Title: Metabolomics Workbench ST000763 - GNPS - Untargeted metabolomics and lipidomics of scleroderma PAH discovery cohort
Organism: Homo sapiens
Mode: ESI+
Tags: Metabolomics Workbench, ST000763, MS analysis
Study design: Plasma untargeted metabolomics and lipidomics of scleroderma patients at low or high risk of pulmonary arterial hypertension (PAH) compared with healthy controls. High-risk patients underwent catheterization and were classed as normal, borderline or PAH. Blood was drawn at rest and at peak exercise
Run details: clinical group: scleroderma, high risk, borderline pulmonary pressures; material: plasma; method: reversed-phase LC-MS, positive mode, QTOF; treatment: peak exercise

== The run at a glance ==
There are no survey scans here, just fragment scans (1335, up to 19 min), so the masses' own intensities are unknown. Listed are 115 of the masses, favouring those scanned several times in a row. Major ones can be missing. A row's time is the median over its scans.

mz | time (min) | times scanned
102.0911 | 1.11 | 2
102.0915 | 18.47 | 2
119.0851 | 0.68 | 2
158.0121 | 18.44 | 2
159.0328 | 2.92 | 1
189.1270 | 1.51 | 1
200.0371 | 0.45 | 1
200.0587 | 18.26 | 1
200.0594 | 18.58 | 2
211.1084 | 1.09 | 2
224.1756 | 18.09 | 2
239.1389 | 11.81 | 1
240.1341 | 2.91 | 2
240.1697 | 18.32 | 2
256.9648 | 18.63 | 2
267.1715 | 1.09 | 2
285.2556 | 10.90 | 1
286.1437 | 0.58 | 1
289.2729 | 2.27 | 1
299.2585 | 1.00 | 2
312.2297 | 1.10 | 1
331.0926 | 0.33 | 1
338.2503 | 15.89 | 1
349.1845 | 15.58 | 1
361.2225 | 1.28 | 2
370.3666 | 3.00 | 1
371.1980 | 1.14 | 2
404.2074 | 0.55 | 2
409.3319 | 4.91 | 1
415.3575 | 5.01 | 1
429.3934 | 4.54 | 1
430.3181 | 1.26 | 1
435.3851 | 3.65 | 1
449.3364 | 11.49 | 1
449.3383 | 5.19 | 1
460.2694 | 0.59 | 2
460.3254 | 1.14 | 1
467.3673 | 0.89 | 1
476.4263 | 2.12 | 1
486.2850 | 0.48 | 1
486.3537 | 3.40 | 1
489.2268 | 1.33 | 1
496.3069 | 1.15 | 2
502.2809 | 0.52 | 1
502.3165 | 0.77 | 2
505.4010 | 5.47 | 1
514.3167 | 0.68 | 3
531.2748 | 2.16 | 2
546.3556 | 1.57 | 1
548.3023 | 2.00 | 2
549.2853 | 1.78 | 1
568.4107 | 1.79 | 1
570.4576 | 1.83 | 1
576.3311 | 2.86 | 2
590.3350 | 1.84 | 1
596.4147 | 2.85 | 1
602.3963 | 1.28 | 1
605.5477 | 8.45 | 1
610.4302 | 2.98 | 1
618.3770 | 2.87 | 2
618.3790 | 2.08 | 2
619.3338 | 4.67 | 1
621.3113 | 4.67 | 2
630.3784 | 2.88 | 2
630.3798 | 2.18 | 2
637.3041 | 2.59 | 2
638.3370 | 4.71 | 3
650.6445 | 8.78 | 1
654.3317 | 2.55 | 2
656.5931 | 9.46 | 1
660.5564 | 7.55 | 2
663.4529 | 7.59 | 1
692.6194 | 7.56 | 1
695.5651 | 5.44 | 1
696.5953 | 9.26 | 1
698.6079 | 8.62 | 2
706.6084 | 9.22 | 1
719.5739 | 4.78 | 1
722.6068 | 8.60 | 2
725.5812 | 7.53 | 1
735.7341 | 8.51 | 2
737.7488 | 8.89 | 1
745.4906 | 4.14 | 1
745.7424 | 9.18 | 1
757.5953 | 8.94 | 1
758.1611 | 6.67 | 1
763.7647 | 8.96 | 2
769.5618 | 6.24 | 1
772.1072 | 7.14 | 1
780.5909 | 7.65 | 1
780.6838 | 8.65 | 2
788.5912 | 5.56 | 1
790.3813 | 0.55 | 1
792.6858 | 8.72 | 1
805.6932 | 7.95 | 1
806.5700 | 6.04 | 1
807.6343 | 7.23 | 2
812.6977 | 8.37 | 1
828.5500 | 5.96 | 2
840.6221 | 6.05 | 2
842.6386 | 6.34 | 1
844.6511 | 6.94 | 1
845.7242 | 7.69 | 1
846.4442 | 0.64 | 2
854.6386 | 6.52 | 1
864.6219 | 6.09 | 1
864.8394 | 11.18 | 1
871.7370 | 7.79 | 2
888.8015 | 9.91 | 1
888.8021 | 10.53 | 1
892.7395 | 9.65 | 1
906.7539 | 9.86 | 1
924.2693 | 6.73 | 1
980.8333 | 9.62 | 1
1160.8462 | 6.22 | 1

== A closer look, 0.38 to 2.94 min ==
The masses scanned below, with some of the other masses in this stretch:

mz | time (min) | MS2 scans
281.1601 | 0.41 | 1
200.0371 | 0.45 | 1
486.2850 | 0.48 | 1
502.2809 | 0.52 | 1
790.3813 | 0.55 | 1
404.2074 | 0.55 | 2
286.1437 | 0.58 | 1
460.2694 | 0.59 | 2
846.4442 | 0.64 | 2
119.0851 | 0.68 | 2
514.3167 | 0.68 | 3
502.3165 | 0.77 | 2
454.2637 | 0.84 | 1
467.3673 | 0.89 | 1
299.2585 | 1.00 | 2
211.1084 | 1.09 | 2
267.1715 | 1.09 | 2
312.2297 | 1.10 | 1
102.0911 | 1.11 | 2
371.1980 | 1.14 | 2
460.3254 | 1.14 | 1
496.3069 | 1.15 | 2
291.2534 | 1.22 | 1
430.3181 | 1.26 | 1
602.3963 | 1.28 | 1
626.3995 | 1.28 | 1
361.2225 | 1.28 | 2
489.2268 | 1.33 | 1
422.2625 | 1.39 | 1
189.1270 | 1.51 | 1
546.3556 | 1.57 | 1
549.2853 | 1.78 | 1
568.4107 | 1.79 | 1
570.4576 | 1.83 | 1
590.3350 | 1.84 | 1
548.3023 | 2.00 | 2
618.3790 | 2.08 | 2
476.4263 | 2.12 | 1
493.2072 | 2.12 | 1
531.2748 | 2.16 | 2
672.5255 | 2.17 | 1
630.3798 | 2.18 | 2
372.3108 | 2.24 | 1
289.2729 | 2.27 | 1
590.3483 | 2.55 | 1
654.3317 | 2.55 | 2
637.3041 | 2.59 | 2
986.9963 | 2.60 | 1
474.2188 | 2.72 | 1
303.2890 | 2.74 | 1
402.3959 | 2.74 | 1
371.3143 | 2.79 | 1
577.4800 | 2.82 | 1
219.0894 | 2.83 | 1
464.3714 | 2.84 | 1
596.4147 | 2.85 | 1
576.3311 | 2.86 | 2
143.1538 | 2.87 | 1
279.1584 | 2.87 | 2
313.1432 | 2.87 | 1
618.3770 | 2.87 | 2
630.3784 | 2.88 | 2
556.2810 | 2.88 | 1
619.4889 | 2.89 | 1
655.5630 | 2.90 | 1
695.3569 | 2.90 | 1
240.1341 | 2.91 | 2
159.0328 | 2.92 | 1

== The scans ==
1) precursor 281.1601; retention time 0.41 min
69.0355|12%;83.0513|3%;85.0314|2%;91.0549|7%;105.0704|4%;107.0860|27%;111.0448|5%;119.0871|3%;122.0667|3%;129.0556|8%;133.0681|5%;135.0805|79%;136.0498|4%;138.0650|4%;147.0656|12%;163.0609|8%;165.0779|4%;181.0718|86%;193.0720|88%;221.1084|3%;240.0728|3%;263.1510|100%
[M+H]+ of C13H20N4O3; best candidate, uncertain: Lisofylline, CC(O)CCCCn1c(=O)c2c(ncn2C)n(C)c1=O.
Annotated peaks: 263.1510 C13H19N4O2+ loss of H2O | 193.0720 C8H9N4O2+ loss of C5H12O | 181.0718 C7H9N4O2+ loss of C6H12O | 165.0779 C7H9N4O+ loss of C6H12O2 | 163.0609 C7H7N4O+ loss of C6H14O2 | 147.0656 C7H7N4+ loss of C6H14O3 | 135.0805 C9H11O+ loss of C4H10N4O2 | 129.0556 C6H9O3+ loss of C7H12N4 | 111.0448 C6H7O2+ loss of C7H14N4O | 107.0860 C8H11+ loss of C5H10N4O3 | 91.0549 C7H7+ loss of C6H14N4O3
Chance of each structure for C13H20N4O3 [M+H]+: Lisofylline, CC(O)CCCCn1c(=O)c2c(ncn2C)n(C)c1=O 64% | something else 36%

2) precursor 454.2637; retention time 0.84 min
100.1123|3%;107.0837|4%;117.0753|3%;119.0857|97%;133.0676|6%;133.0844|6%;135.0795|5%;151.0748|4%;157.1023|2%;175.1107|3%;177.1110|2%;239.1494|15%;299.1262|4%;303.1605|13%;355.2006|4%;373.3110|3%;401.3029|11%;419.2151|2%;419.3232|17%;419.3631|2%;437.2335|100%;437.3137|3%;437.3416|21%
Small ions: 119.0857 C9H11+.

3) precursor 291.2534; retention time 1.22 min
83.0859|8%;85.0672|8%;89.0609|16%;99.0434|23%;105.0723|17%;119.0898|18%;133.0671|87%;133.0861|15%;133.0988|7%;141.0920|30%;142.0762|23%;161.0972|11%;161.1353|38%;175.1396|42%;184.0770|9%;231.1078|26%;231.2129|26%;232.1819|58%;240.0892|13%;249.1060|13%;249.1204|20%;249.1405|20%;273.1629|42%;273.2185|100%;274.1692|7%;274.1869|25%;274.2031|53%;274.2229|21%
Small ions: 133.0861 C6H13O3+, 83.0859 C6H11+.

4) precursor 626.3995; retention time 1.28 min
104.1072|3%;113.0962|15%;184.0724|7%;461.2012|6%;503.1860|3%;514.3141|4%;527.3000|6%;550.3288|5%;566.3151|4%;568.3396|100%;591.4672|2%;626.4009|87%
Formula candidates: C30H61NO10P+ 0.08.

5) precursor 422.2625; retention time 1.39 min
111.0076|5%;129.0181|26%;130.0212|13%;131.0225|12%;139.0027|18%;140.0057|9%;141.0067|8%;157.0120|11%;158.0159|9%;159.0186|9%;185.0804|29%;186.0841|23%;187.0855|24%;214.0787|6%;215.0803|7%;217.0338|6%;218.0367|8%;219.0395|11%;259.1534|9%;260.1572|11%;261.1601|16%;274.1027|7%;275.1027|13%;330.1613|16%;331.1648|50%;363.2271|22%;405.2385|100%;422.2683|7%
Level 4: C20H37N3O5 | [M+Na]+.
Annotated peaks: 405.2385 C20H34N2NaO5+ loss of NH3 | 260.1572 C9H23N3NaO4+ loss of C11H14O | 259.1534 C13H23O5+ loss of C7H14N3Na | 214.0787 C6H13N3NaO4+ | 186.0841 C5H13N3NaO3+ | 185.0804 C9H13O4+ | 157.0120 C4H3N3O4+• | 131.0225 C5H4N2NaO+ | 129.0181 C5H5O4+ | 111.0076 C5H3O3+

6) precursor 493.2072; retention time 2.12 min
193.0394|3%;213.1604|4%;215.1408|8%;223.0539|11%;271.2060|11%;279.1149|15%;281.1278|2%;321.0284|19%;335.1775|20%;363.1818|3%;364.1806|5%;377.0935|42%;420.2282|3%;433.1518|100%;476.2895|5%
Formula candidates: C26H29N4O6+ 0.11.

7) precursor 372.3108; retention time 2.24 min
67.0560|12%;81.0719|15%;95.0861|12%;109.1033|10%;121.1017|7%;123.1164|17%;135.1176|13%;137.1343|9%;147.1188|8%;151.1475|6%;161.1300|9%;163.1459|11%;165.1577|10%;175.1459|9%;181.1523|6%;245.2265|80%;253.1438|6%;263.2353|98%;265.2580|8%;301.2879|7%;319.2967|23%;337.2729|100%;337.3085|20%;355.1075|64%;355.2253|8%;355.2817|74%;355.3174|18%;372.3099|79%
Ion formula probably C21H42NO4+. This scan alone may not settle the call.

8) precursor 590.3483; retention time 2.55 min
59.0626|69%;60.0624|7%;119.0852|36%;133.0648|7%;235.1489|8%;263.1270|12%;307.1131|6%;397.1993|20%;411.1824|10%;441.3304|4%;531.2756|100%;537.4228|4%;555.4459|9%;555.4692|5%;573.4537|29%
Losses from the precursor: C3H9N to 531.2756. Small ions: 119.0852 C9H11+.

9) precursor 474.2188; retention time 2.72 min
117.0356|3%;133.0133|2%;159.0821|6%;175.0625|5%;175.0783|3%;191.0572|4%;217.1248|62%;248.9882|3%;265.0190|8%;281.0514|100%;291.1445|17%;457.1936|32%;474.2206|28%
Likely siloxane background ion.

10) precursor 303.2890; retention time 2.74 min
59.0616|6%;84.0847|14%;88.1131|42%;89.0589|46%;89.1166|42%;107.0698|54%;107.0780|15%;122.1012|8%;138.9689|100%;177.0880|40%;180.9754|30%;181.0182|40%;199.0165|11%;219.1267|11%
Ion formula probably C18H39O3+. This ion alone may not settle the call.

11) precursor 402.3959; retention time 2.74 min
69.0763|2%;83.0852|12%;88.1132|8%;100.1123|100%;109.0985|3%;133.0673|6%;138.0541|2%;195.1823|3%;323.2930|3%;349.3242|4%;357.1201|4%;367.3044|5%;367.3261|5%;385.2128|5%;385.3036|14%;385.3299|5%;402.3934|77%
Ion formula probably C24H52NO3+. This scan alone may not settle the call.
Annotated peaks: 402.3934 precursor | 100.1123 C6H14N+ | 83.0852 C6H11+

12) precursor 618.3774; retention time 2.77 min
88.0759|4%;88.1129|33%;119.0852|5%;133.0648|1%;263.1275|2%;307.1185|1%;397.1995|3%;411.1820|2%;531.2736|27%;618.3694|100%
Formula candidates: C38H52NO6+ 0.29. Small ions: 119.0852 C9H11+, 88.1129 C5H14N+, 88.0759 C4H10NO+.

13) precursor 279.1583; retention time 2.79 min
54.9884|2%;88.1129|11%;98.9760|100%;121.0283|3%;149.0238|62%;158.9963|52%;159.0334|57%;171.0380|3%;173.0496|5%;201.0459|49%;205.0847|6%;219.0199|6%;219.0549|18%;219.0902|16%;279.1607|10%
Probably not a sample metabolite as such: calcium adduct ion, CaC10H27N2O4+.

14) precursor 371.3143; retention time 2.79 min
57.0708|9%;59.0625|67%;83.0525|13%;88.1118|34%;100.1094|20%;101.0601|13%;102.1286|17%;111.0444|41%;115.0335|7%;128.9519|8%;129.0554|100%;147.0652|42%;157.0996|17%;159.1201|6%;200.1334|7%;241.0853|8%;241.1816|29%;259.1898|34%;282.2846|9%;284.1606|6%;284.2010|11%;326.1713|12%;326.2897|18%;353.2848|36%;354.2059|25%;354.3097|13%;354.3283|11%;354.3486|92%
Small ions: 129.0554 C6H9O3+, 111.0444 C6H7O2+, 102.1286 C6H16N+, 101.0601 C5H9O2+, 88.1118 C5H14N+, 57.0708 C4H9+.

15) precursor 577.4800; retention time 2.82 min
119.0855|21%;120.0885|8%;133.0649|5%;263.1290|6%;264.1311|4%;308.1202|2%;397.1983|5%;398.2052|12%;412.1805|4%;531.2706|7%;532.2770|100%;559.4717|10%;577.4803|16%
Ion formula probably C36H65O5+. This scan alone may not settle the call. Some main peaks are unassigned, so the spectrum may be mixed.

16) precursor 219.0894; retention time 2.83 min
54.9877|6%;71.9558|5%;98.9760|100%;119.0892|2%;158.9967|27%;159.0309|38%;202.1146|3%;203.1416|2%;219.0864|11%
Likely metal adduct ion.

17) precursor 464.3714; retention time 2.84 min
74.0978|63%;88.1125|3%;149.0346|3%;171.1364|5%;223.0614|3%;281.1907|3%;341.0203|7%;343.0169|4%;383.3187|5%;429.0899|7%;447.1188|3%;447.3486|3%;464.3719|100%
Ion formula probably C28H50NO4+. This scan alone may not settle the call.

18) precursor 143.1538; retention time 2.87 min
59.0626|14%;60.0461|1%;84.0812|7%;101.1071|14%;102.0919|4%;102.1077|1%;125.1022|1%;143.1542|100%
Ion C8H19N2+, likely [M+H]+ of C8H18N2; structure open. Likely class: Organonitrogen compounds.
Annotated peaks: 143.1542 precursor | 101.1071 C5H13N2+ loss of C3H6 | 84.0812 C5H10N+ loss of C3H9N
Chance of each structure for C8H18N2 [M+H]+: N,N'-di(propan-2-yl)ethene-1,2-diamine, CC(C)NC=CNC(C)C 6% | N,N'-di(propan-2-yl)ethanimidamide, CC(=NC(C)C)NC(C)C 6% | something else 88%

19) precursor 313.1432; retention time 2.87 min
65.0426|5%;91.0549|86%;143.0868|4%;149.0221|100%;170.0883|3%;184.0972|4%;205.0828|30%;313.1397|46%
The ion is C19H21O4+. This scan alone may not settle the call.

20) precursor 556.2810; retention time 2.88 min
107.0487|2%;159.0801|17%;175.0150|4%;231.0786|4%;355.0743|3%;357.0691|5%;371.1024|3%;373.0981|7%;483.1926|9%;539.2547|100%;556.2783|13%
Formula candidates: C31H43NO6P+ 0.13. Losses from the precursor: NH3 to 539.2547.

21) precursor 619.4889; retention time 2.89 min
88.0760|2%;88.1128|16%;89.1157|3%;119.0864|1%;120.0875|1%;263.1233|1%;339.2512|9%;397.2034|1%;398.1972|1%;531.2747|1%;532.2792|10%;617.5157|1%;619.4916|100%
Small ions: 119.0864 C9H11+, 88.1128 C5H14N+, 88.0760 C4H10NO+.

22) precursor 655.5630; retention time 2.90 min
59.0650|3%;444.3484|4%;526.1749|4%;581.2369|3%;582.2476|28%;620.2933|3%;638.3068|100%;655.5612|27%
Ion formula probably C38H75N2O6+. This ion alone may not settle the call. Some main peaks are unassigned, so the spectrum may be mixed.

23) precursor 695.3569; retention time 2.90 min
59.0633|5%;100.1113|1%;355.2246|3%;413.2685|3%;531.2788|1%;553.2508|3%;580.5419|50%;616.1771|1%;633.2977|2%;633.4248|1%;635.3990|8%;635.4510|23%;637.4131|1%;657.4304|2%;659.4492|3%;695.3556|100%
Ion formula probably C35H57N2O8P2+. This ion alone may not settle the call.

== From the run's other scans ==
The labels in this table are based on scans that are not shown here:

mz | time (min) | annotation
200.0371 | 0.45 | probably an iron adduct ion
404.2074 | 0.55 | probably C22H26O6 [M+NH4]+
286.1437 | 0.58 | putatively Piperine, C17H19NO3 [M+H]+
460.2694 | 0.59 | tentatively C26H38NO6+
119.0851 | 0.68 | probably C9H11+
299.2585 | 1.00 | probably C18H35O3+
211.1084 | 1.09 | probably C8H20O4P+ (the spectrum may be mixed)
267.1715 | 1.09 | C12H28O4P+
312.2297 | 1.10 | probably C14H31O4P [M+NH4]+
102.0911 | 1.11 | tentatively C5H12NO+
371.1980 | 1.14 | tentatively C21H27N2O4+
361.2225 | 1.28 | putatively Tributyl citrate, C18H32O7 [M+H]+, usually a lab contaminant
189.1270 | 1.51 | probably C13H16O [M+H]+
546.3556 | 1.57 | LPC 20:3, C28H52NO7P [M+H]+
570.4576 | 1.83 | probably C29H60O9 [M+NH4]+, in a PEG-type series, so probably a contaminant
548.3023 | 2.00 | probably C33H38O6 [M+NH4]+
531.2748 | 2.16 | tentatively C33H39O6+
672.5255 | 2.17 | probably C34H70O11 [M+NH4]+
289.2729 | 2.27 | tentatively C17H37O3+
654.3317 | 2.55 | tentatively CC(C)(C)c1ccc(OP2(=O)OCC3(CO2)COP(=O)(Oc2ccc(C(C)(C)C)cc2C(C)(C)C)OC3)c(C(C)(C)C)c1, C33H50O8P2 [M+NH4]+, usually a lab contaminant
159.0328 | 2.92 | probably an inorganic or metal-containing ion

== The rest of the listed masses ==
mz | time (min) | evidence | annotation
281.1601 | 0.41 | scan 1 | tentatively Lisofylline, C13H20N4O3 [M+H]+
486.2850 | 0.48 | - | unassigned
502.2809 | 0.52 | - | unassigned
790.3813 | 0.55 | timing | probably [2M+NH4]+ of the molecule that gives 404.2074 (C22H26O6)
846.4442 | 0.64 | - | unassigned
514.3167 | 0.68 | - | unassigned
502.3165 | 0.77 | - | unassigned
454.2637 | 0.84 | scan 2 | unassigned
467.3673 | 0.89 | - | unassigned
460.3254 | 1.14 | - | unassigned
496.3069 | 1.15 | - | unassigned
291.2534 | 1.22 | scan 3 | unassigned
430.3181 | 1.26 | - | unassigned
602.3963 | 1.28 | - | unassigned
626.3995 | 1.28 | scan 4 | unassigned
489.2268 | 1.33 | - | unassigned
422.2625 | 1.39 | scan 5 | probably C20H37N3O5 [M+Na]+
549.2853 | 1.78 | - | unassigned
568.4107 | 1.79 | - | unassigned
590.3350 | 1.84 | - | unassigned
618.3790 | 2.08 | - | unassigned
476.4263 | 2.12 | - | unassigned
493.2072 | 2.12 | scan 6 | unassigned
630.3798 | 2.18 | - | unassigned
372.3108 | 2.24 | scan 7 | tentatively C21H42NO4+
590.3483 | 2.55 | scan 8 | unassigned
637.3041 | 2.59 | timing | probably [M+H]+ of the molecule that gives 654.3317 (C33H50O8P2), usually a lab contaminant
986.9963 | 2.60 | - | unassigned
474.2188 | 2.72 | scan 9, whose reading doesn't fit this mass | unassigned
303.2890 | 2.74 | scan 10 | tentatively C18H39O3+
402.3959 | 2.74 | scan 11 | tentatively C24H52NO3+
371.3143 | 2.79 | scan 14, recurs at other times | unassigned (perhaps background, or a peak's tail)
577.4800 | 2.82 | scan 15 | tentatively C36H65O5+ (the spectrum may be mixed)
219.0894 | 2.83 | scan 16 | probably a metal adduct ion
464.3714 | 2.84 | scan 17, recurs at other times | tentatively C28H50NO4+ (perhaps background, or a peak's tail)
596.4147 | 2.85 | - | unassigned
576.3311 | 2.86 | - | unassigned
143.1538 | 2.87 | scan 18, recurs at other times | probably C8H18N2 [M+H]+ (perhaps background, or a peak's tail)
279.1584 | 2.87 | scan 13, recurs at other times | probably a calcium adduct ion (perhaps background, or a peak's tail)
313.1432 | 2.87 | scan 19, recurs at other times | probably C19H21O4+ (perhaps background, or a peak's tail)
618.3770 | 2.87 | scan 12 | unassigned
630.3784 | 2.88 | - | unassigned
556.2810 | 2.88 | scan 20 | unassigned
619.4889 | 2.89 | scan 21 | unassigned
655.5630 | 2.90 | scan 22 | tentatively C38H75N2O6+ (the spectrum may be mixed)
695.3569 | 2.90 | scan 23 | tentatively C35H57N2O8P2+
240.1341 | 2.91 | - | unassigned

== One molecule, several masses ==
- At 0.55 min, 2 masses probably come from one molecule, C22H26O6: 404.2074 [M+NH4]+ and 790.3813 [2M+NH4]+.
- At 2.55 min, 2 masses probably come from one molecule, tentatively CC(C)(C)c1ccc(OP2(=O)OCC3(CO2)COP(=O)(Oc2ccc(C(C)(C)C)cc2C(C)(C)C)OC3)c(C(C)(C)C)c1 (C33H50O8P2), usually a lab contaminant: 654.3317 [M+NH4]+ and 637.3041 [M+H]+.